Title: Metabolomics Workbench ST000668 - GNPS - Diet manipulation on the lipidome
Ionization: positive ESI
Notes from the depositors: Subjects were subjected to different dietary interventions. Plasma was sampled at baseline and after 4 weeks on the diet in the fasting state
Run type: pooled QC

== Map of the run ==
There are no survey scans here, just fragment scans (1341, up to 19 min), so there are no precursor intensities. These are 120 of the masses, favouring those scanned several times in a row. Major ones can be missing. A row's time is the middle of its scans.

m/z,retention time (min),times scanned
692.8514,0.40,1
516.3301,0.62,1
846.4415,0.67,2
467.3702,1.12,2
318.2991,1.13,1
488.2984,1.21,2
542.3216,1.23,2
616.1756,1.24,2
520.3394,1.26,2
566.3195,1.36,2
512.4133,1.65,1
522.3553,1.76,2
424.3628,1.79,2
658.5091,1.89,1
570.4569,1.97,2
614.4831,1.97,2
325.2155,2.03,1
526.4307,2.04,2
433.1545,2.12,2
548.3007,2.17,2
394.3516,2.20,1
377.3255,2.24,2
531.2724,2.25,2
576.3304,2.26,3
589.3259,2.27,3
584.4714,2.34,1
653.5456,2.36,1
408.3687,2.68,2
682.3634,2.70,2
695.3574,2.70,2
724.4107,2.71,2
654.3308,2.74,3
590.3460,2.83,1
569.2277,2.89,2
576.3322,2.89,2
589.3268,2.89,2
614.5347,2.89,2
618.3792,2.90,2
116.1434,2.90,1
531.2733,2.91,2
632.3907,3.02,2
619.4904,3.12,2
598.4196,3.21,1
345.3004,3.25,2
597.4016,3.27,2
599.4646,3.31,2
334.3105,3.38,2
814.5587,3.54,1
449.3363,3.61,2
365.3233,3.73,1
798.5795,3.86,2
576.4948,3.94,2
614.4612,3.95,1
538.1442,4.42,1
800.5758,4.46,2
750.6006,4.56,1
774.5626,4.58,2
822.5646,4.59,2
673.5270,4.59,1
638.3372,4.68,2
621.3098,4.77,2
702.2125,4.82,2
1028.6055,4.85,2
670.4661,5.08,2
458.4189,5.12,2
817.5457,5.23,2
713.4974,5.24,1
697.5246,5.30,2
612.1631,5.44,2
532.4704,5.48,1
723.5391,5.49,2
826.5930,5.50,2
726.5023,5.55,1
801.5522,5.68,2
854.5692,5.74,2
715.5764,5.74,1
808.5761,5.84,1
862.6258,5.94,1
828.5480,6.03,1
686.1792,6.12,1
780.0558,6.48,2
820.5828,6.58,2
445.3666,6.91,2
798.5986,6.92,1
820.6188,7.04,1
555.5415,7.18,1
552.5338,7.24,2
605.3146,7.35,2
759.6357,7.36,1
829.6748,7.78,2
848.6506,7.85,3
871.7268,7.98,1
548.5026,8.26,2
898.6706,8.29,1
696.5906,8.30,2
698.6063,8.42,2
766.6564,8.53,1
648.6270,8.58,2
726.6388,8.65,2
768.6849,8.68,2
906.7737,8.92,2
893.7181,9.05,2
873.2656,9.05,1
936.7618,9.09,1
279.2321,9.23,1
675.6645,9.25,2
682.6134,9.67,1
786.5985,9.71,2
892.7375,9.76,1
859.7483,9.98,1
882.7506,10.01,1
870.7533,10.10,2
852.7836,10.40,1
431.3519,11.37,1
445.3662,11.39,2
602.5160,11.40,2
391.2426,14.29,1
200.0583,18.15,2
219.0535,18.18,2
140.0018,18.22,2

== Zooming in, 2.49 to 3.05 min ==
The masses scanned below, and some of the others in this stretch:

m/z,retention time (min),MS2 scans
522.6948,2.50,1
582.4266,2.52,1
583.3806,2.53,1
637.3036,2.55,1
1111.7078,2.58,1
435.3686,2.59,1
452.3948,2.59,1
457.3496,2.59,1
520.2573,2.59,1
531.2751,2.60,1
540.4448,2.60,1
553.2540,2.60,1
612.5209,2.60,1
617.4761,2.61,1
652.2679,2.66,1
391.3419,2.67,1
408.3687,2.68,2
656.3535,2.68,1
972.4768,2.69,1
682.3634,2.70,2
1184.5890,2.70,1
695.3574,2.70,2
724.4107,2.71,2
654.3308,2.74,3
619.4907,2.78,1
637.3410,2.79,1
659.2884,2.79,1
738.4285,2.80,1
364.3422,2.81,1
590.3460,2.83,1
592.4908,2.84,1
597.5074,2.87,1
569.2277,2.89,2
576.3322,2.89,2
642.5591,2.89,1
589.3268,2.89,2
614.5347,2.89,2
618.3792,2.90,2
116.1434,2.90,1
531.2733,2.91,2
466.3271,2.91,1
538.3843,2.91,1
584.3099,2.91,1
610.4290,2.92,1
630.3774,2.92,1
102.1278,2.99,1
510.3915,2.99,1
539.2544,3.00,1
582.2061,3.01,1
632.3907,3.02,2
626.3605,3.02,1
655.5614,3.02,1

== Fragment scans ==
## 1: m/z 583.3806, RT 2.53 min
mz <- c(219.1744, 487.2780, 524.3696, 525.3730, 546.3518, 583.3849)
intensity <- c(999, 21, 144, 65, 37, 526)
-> Formula candidates: C30H56NaO9+, score 0.12.

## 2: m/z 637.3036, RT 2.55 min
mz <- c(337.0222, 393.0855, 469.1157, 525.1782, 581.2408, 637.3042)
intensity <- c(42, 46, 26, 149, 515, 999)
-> Ion formula probably C33H51O8P2+. Another ion of the same compound would help confirm this.
Fragment ions: 393.0855 C15H23O8P2+; 469.1157 C21H27O8P2+; 525.1782 C25H35O8P2+; 581.2408 C29H43O8P2+ (C4H8 lost); 637.3042 C33H51O8P2+ precursor

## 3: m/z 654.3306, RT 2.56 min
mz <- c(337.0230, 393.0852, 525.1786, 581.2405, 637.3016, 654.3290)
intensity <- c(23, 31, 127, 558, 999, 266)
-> [M+NH4]+ of C33H50O8P2; best candidate, uncertain: CC(C)(C)c1ccc(OP2(=O)OCC3(CO2)COP(=O)(Oc2ccc(C(C)(C)C)cc2C(C)(C)C)OC3)c(C(C)(C)C)c1.
Chance of each structure for C33H50O8P2 [M+NH4]+: CC(C)(C)c1ccc(OP2(=O)OCC3(CO2)COP(=O)(Oc2ccc(C(C)(C)C)cc2C(C)(C)C)OC3)c(C(C)(C)C)c1, p=63%; not listed, p=37%
Fragment ions: 525.1786 C25H35O8P2+; 581.2405 C29H43O8P2+ (C4H11N lost); 637.3016 C33H51O8P2+ (NH3 lost); 654.3290 C33H54NO8P2+ precursor

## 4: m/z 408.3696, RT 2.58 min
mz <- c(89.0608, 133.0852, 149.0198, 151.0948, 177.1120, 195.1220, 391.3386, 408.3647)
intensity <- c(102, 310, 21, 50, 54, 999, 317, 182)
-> [M+NH4]+ of C22H46O5; a weak lead is 2-[2-[2-(2-tetradecoxyethoxy)ethoxy]ethoxy]ethanol, CCCCCCCCCCCCCCOCCOCCOCCOCCO or something close to it. Likely class: Organooxygen compounds.
Fragment ions: 195.1220 C8H19O5+; 391.3386 C22H47O5+ (NH3 lost); 408.3647 C22H50NO5+ precursor

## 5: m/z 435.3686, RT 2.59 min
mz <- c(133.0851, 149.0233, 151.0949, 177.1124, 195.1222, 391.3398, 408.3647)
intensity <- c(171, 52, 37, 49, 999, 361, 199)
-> Ion C24H51O6+, likely [M+H]+ of C24H50O6; structure open. Likely class: Organooxygen compounds. This scan alone may not settle the call.
Chance of each structure for C24H50O6 [M+H]+: CCCCCCCCCCCCCCOCCOCCOCCOCCOCCO, p=44%; not listed, p=56%
Fragment ions: 195.1222 C8H19O5+; 391.3398 C22H47O5+ (C2H4O lost)

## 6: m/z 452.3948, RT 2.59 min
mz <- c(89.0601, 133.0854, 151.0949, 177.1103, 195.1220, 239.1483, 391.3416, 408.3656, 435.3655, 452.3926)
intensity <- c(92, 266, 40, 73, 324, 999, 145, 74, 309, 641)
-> Appears at about the same time as scan 5, and the two masses fit one molecule, C24H50O6, as [M+H]+ there and [M+NH4]+ here. That would make the ion C24H54NO6+.
Chance of each structure for C24H50O6 [M+NH4]+: CCCCCCCCCCCCCCOCCOCCOCCOCCOCCO, p=43%; CCCCCCCCCCCCC(C)OCCOCCOCCOCCOCCO (in silico), p=5%; not listed, p=52%
Fragment ions: 195.1220 C8H19O5+; 239.1483 C10H23O6+; 391.3416 C22H47O5+ (C2H7NO lost); 435.3655 C24H51O6+ (NH3 lost); 452.3926 C24H54NO6+ precursor

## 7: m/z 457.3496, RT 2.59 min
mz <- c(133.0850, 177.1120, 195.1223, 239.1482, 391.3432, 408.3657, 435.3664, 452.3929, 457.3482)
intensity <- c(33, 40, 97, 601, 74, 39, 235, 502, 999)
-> Elutes with scan 5, and together they fit one molecule, C24H50O6, as [M+H]+ there and [M+Na]+ here. That would make the ion C24H50NaO6+.
Chance of each structure for C24H50O6 [M+Na]+: CCCCCCCCCCCCCCOCCOCCOCCOCCOCCO, p=50%; not listed, p=50%
Fragment ions: 195.1223 C8H19O5+; 239.1482 C10H23O6+; 391.3432 C22H47O5+ (C2H3NaO lost); 457.3482 C24H50NaO6+ precursor

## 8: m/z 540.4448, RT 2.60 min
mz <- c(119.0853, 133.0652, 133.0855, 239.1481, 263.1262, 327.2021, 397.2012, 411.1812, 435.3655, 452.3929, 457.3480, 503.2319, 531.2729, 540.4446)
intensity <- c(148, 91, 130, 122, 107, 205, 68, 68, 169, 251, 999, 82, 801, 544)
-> Ion formula probably C28H62NO8+. Some main peaks are unassigned, so the spectrum may be mixed.

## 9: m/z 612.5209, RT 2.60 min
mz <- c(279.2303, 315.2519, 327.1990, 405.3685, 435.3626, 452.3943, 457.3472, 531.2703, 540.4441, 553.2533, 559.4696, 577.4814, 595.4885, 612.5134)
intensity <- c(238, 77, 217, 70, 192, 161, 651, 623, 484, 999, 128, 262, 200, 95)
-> Ion formula probably C36H70NO6+. This scan alone may not settle the call. Some main peaks are unassigned, so the spectrum may be mixed.

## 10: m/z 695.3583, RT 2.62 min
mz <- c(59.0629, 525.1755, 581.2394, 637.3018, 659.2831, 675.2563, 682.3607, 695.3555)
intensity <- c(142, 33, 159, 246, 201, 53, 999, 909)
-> Ion formula probably C35H57N2O8P2+. Another ion of the same compound would help confirm this. Some main peaks are unassigned, so the spectrum may be mixed.

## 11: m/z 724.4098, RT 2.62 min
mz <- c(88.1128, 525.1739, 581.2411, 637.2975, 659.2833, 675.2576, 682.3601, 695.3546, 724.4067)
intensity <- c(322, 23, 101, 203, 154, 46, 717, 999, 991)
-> Neutral losses: C3H6 to 682.3601. Fragments with one fitting formula: 88.1128 C5H14N+.

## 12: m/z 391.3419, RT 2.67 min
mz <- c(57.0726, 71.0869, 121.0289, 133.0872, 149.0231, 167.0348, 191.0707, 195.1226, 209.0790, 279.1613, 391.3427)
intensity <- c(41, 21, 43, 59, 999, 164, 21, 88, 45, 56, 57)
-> Appears at about the same time as scan 4, and together they fit one molecule, C22H46O5, as [M+NH4]+ there and [M+H]+ here. The ion is then C22H47O5+.

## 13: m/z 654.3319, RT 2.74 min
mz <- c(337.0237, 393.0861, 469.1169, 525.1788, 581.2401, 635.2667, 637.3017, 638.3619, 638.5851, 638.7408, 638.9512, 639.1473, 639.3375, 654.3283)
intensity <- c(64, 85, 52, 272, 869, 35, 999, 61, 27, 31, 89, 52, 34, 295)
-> [M+NH4]+ of C33H50O8P2; best candidate, uncertain: CC(C)(C)c1ccc(OP2(=O)OCC3(CO2)COP(=O)(Oc2ccc(C(C)(C)C)cc2C(C)(C)C)OC3)c(C(C)(C)C)c1.
Chance of each structure for C33H50O8P2 [M+NH4]+: CC(C)(C)c1ccc(OP2(=O)OCC3(CO2)COP(=O)(Oc2ccc(C(C)(C)C)cc2C(C)(C)C)OC3)c(C(C)(C)C)c1, p=63%; not listed, p=37%
Fragment ions: 393.0861 C15H23O8P2+; 469.1169 C21H27O8P2+; 525.1788 C25H35O8P2+; 581.2401 C29H43O8P2+ (C4H11N lost); 637.3017 C33H51O8P2+ (NH3 lost); 654.3283 C33H54NO8P2+ precursor

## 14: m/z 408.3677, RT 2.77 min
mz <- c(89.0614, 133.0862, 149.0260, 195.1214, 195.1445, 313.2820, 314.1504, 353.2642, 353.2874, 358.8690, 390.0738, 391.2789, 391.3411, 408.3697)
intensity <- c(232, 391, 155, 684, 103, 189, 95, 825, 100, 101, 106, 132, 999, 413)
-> Ion C22H50NO5+, likely [M+NH4]+ of C22H46O5; structure open. Likely class: Organooxygen compounds.
Chance of each structure for C22H46O5 [M+NH4]+: 2-[2-[2-(2-tetradecoxyethoxy)ethoxy]ethoxy]ethanol, CCCCCCCCCCCCCCOCCOCCOCCOCCO, p=39%; not listed, p=61%
Fragment ions: 195.1214 C8H19O5+; 391.3411 C22H47O5+ (NH3 lost); 408.3697 C22H50NO5+ precursor

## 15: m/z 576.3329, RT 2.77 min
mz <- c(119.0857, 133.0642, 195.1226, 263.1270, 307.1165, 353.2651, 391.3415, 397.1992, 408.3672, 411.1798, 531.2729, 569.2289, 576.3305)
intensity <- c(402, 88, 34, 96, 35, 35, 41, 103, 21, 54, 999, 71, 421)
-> Neutral losses: C2H7N to 531.2729. Fragments with one fitting formula: 119.0857 C9H11+.

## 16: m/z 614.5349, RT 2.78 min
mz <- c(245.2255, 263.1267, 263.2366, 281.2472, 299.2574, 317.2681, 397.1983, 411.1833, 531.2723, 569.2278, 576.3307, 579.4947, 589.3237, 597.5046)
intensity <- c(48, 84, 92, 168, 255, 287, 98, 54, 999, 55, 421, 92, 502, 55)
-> Ion C36H72NO6+, likely [M+NH4]+ of C36H68O6; structure open. Some main peaks are unassigned, so the spectrum may be mixed.

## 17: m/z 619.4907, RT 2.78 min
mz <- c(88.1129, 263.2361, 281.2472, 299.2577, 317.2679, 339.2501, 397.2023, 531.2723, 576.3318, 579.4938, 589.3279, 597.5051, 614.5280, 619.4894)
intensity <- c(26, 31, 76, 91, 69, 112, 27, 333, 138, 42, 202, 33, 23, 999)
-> Ion formula probably C36H68NaO6+. Another ion of the same compound would help confirm this.

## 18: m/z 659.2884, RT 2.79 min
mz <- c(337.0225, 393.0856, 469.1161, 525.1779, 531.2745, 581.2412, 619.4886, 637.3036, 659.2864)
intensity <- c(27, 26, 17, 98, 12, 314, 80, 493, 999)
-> This mass peaks at the same time as that of scan 3, and the two masses fit one molecule, C33H50O8P2, as [M+NH4]+ there and [M+Na]+ here. The ion is then C33H50NaO8P2+.

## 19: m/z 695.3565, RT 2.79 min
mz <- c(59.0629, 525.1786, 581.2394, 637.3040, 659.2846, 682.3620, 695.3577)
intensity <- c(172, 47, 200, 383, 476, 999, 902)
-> Ion formula probably C35H57N2O8P2+. Another ion of the same compound would help confirm this. Some main peaks are unassigned, so the spectrum may be mixed.

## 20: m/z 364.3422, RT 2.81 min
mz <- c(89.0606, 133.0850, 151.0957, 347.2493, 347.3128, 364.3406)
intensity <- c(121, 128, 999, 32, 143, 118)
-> Likely 2-[2-(2-tetradecoxyethoxy)ethoxy]ethanol, CCCCCCCCCCCCCCOCCOCCOCCO or a close isomer (C20H42O4, [M+NH4]+). Likely class: Organooxygen compounds.
Fragment ions: 151.0957 C6H15O4+; 347.3128 C20H43O4+ (NH3 lost); 364.3406 C20H46NO4+ precursor

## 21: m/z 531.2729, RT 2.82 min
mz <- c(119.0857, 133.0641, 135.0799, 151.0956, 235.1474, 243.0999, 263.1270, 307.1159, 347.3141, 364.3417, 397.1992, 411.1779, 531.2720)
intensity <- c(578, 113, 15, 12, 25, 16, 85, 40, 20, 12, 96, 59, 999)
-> Ion formula probably C33H39O6+. Another ion of the same compound would help confirm this.
Fragment ions: 119.0857 C9H11+; 133.0641 C9H9O+; 235.1474 C18H19+; 263.1270 C15H19O4+; 307.1159 C16H19O6+; 397.1992 C24H29O5+; 411.1779 C24H27O6+; 531.2720 C33H39O6+ precursor

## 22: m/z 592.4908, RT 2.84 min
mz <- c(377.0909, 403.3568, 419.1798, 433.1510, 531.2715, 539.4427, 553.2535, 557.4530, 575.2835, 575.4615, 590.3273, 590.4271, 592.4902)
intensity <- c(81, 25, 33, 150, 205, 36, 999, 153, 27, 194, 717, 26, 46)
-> Ion formula probably C36H66NO5+. This scan alone may not settle the call. Some main peaks are unassigned, so the spectrum may be mixed.

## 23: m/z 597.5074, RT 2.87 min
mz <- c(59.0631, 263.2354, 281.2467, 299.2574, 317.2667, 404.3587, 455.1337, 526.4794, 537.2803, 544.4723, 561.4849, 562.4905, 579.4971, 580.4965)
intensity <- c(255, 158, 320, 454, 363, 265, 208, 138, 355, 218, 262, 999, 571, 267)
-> Comes out with scan 16, and together they fit one molecule, C36H68O6, as [M+NH4]+ there and [M+H]+ here. So this ion is probably C36H69O6+.

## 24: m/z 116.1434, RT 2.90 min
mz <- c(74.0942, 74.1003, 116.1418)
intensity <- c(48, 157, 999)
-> Ion formula probably C7H18N+. This scan alone may not settle the call.

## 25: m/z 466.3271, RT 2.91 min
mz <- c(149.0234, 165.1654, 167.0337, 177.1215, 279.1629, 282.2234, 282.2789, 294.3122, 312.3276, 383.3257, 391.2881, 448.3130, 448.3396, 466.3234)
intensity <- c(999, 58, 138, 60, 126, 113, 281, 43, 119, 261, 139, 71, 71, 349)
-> Tentatively the lipid LPE O-18:1 (C23H48NO6P, [M+H]+). This scan alone may not settle the call.
Fragment ions: 149.0234 C8H5O3+; 282.2789 C18H36NO+; 312.3276 C20H42NO+; 466.3234 C23H49NO6P+ precursor

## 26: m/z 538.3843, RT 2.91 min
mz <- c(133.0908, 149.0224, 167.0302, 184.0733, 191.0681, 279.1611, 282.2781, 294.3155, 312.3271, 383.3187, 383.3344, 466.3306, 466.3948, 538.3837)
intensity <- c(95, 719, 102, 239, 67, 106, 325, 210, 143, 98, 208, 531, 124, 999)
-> Lipid: LPC 19:0 (C27H56NO7P, [M+H]+). Branching and the place of the chain on the backbone are not determined.
Fragment ions: 149.0224 C8H5O3+; 184.0733 C5H15NO4P+; 282.2781 C18H36NO+; 294.3155 C20H40N+; 312.3271 C20H42NO+; 383.3187 C26H41NO+•; 466.3306 C23H49NO6P+ (C4H8O lost); 538.3837 C27H57NO7P+ precursor

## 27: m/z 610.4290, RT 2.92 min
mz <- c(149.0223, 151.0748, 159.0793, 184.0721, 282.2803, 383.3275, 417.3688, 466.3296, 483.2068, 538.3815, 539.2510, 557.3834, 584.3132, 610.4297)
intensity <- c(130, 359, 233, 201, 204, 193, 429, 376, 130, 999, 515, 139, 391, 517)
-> Composition C34H60NO8+; not identified further. This scan alone may not settle the call.

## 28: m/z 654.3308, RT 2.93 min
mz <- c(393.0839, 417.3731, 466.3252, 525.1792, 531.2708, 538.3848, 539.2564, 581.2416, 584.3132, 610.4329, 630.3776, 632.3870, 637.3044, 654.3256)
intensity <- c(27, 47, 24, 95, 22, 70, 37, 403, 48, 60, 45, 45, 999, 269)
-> [M+NH4]+ of C33H50O8P2; best candidate, uncertain: CC(C)(C)c1ccc(OP2(=O)OCC3(CO2)COP(=O)(Oc2ccc(C(C)(C)C)cc2C(C)(C)C)OC3)c(C(C)(C)C)c1.
Chance of each structure for C33H50O8P2 [M+NH4]+: CC(C)(C)c1ccc(OP2(=O)OCC3(CO2)COP(=O)(Oc2ccc(C(C)(C)C)cc2C(C)(C)C)OC3)c(C(C)(C)C)c1, p=61%; not listed, p=39%
Fragment ions: 417.3731 C28H49O2+; 525.1792 C25H35O8P2+; 581.2416 C29H43O8P2+ (C4H11N lost); 637.3044 C33H51O8P2+ (NH3 lost); 654.3256 C33H54NO8P2+ precursor

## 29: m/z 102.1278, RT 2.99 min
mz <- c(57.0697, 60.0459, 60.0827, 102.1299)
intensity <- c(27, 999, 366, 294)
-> Ion formula probably C6H16N+. Some main peaks are unassigned, so the spectrum may be mixed.

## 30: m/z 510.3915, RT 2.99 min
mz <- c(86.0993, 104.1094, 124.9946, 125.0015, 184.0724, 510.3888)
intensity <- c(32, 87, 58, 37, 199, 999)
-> Likely the lipid LPC O-18:0 (C26H56NO6P, [M+H]+).
Fragment ions: 184.0724 C5H15NO4P+; 510.3888 C26H57NO6P+ precursor

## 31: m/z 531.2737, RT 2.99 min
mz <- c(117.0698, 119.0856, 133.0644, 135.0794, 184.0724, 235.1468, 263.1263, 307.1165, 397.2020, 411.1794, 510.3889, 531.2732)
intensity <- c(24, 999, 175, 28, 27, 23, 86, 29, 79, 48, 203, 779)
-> Ion formula probably C33H39O6+. Another ion of the same compound would help confirm this.
Fragment ions: 119.0856 C9H11+; 133.0644 C9H9O+; 263.1263 C15H19O4+; 397.2020 C24H29O5+; 411.1794 C24H27O6+; 531.2732 C33H39O6+ precursor

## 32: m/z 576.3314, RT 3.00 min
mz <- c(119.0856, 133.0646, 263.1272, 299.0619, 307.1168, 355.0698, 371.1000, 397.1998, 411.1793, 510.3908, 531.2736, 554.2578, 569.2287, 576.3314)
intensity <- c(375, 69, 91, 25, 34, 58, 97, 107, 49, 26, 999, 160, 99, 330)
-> Neutral losses: C2H7N to 531.2736. Fragments with one fitting formula: 119.0856 C9H11+. Formula candidates: C35H46NO6+, score 0.11.

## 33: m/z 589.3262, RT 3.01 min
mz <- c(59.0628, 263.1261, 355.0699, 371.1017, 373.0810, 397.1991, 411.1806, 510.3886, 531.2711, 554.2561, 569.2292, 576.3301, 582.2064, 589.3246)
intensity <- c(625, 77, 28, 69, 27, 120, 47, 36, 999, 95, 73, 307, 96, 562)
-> Ion formula probably C35H45N2O6+. Another ion of the same compound would help confirm this.
Fragment ions: 263.1261 C15H19O4+; 397.1991 C24H29O5+; 411.1806 C24H27O6+; 531.2711 C33H39O6+ (C2H6N2 lost); 589.3246 C35H45N2O6+ precursor

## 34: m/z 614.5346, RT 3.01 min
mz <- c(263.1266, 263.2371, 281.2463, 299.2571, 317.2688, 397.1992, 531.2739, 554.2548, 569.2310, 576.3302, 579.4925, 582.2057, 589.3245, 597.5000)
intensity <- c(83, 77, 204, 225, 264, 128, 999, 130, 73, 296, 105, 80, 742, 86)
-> Ion formula probably C36H72NO6+. Some main peaks are unassigned, so the spectrum may be mixed.

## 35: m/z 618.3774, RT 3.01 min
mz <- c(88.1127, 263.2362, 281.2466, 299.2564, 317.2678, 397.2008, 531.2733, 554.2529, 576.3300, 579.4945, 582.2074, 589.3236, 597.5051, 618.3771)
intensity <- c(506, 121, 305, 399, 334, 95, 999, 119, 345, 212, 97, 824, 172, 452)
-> Neutral losses: C3H6 to 576.3300. Fragments with one fitting formula: 88.1127 C5H14N+.

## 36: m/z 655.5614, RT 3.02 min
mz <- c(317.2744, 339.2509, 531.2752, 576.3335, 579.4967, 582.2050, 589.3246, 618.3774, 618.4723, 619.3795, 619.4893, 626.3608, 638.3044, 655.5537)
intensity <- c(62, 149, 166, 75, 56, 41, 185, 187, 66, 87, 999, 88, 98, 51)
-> Ion formula probably C38H75N2O6+. Another ion of the same compound would help confirm this. Some main peaks are unassigned, so the spectrum may be mixed.

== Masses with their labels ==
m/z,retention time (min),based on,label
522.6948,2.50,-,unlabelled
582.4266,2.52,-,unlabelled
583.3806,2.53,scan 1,unlabelled
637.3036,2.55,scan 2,tentatively C33H51O8P2+
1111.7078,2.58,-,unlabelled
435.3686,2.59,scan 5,probably C24H50O6 [M+H]+
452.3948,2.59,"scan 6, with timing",probably [M+NH4]+ of the molecule that gives 435.3686 (C24H50O6)
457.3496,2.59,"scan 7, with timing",probably [M+Na]+ of the molecule that gives 435.3686 (C24H50O6)
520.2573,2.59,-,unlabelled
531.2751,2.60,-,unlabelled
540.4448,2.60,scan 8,"tentatively C28H62NO8+ (the spectrum may be mixed), in a PEG-type series, so probably a contaminant"
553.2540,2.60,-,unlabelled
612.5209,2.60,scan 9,tentatively C36H70NO6+ (the spectrum may be mixed)
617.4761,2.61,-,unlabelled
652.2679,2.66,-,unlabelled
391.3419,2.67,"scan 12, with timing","probably [M+H]+ of the molecule that gives 408.3687 (C22H46O5), usually a lab contaminant"
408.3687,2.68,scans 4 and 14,"tentatively 2-[2-[2-(2-tetradecoxyethoxy)ethoxy]ethoxy]ethanol or an isomer, C22H46O5 [M+NH4]+, usually a lab contaminant"
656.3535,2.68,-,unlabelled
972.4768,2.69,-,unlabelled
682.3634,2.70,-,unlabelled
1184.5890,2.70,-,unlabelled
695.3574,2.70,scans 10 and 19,tentatively C35H57N2O8P2+ (the spectrum may be mixed)
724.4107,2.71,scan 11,unlabelled
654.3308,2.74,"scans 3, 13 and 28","tentatively CC(C)(C)c1ccc(OP2(=O)OCC3(CO2)COP(=O)(Oc2ccc(C(C)(C)C)cc2C(C)(C)C)OC3)c(C(C)(C)C)c1, C33H50O8P2 [M+NH4]+, usually a lab contaminant"
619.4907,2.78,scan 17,tentatively C36H68NaO6+
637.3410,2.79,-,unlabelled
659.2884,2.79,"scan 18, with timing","probably [M+Na]+ of the molecule that gives 654.3308 (C33H50O8P2), usually a lab contaminant"
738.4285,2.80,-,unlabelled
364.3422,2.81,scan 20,"likely 2-[2-(2-tetradecoxyethoxy)ethoxy]ethanol or an isomer, C20H42O4 [M+NH4]+, usually a lab contaminant"
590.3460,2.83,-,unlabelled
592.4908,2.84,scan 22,tentatively C36H66NO5+ (the spectrum may be mixed)
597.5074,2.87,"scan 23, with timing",probably [M+H]+ of the molecule that gives 614.5347 (C36H68O6)
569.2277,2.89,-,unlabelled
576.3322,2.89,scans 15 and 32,unlabelled
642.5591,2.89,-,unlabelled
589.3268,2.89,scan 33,tentatively C35H45N2O6+
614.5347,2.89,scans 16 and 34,probably C36H68O6 [M+NH4]+ (the spectrum may be mixed)
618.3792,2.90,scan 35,unlabelled
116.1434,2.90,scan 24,tentatively C7H18N+
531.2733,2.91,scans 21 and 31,tentatively C33H39O6+
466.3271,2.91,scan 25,"tentatively LPE O-18:1, C23H48NO6P [M+H]+"
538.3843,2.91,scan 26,"LPC 19:0, C27H56NO7P [M+H]+"
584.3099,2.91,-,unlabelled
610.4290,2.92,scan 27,probably C34H60NO8+
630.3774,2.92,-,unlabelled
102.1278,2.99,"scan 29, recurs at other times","tentatively C6H16N+ (the spectrum may be mixed) (perhaps background, or a peak's tail)"
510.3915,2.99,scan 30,"likely LPC O-18:0, C26H56NO6P [M+H]+"
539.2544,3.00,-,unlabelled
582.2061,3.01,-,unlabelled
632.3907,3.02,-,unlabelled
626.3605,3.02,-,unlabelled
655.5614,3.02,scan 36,tentatively C38H75N2O6+ (the spectrum may be mixed)

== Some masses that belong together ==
- At 2.59 min, 3 masses probably come from one molecule, C24H50O6: 435.3686 [M+H]+, 457.3496 [M+Na]+ and 452.3948 [M+NH4]+.
- At 2.68 min, 2 masses probably come from one molecule, tentatively 2-[2-[2-(2-tetradecoxyethoxy)ethoxy]ethoxy]ethanol or an isomer (C22H46O5), usually a lab contaminant: 408.3687 [M+NH4]+ and 391.3419 [M+H]+.
- At 2.74 min, 2 masses probably come from one molecule, tentatively CC(C)(C)c1ccc(OP2(=O)OCC3(CO2)COP(=O)(Oc2ccc(C(C)(C)C)cc2C(C)(C)C)OC3)c(C(C)(C)C)c1 (C33H50O8P2), usually a lab contaminant: 654.3308 [M+NH4]+ and 659.2884 [M+Na]+.
- At 2.89 min, 2 masses probably come from one molecule, C36H68O6: 614.5347 [M+NH4]+ and 597.5074 [M+H]+.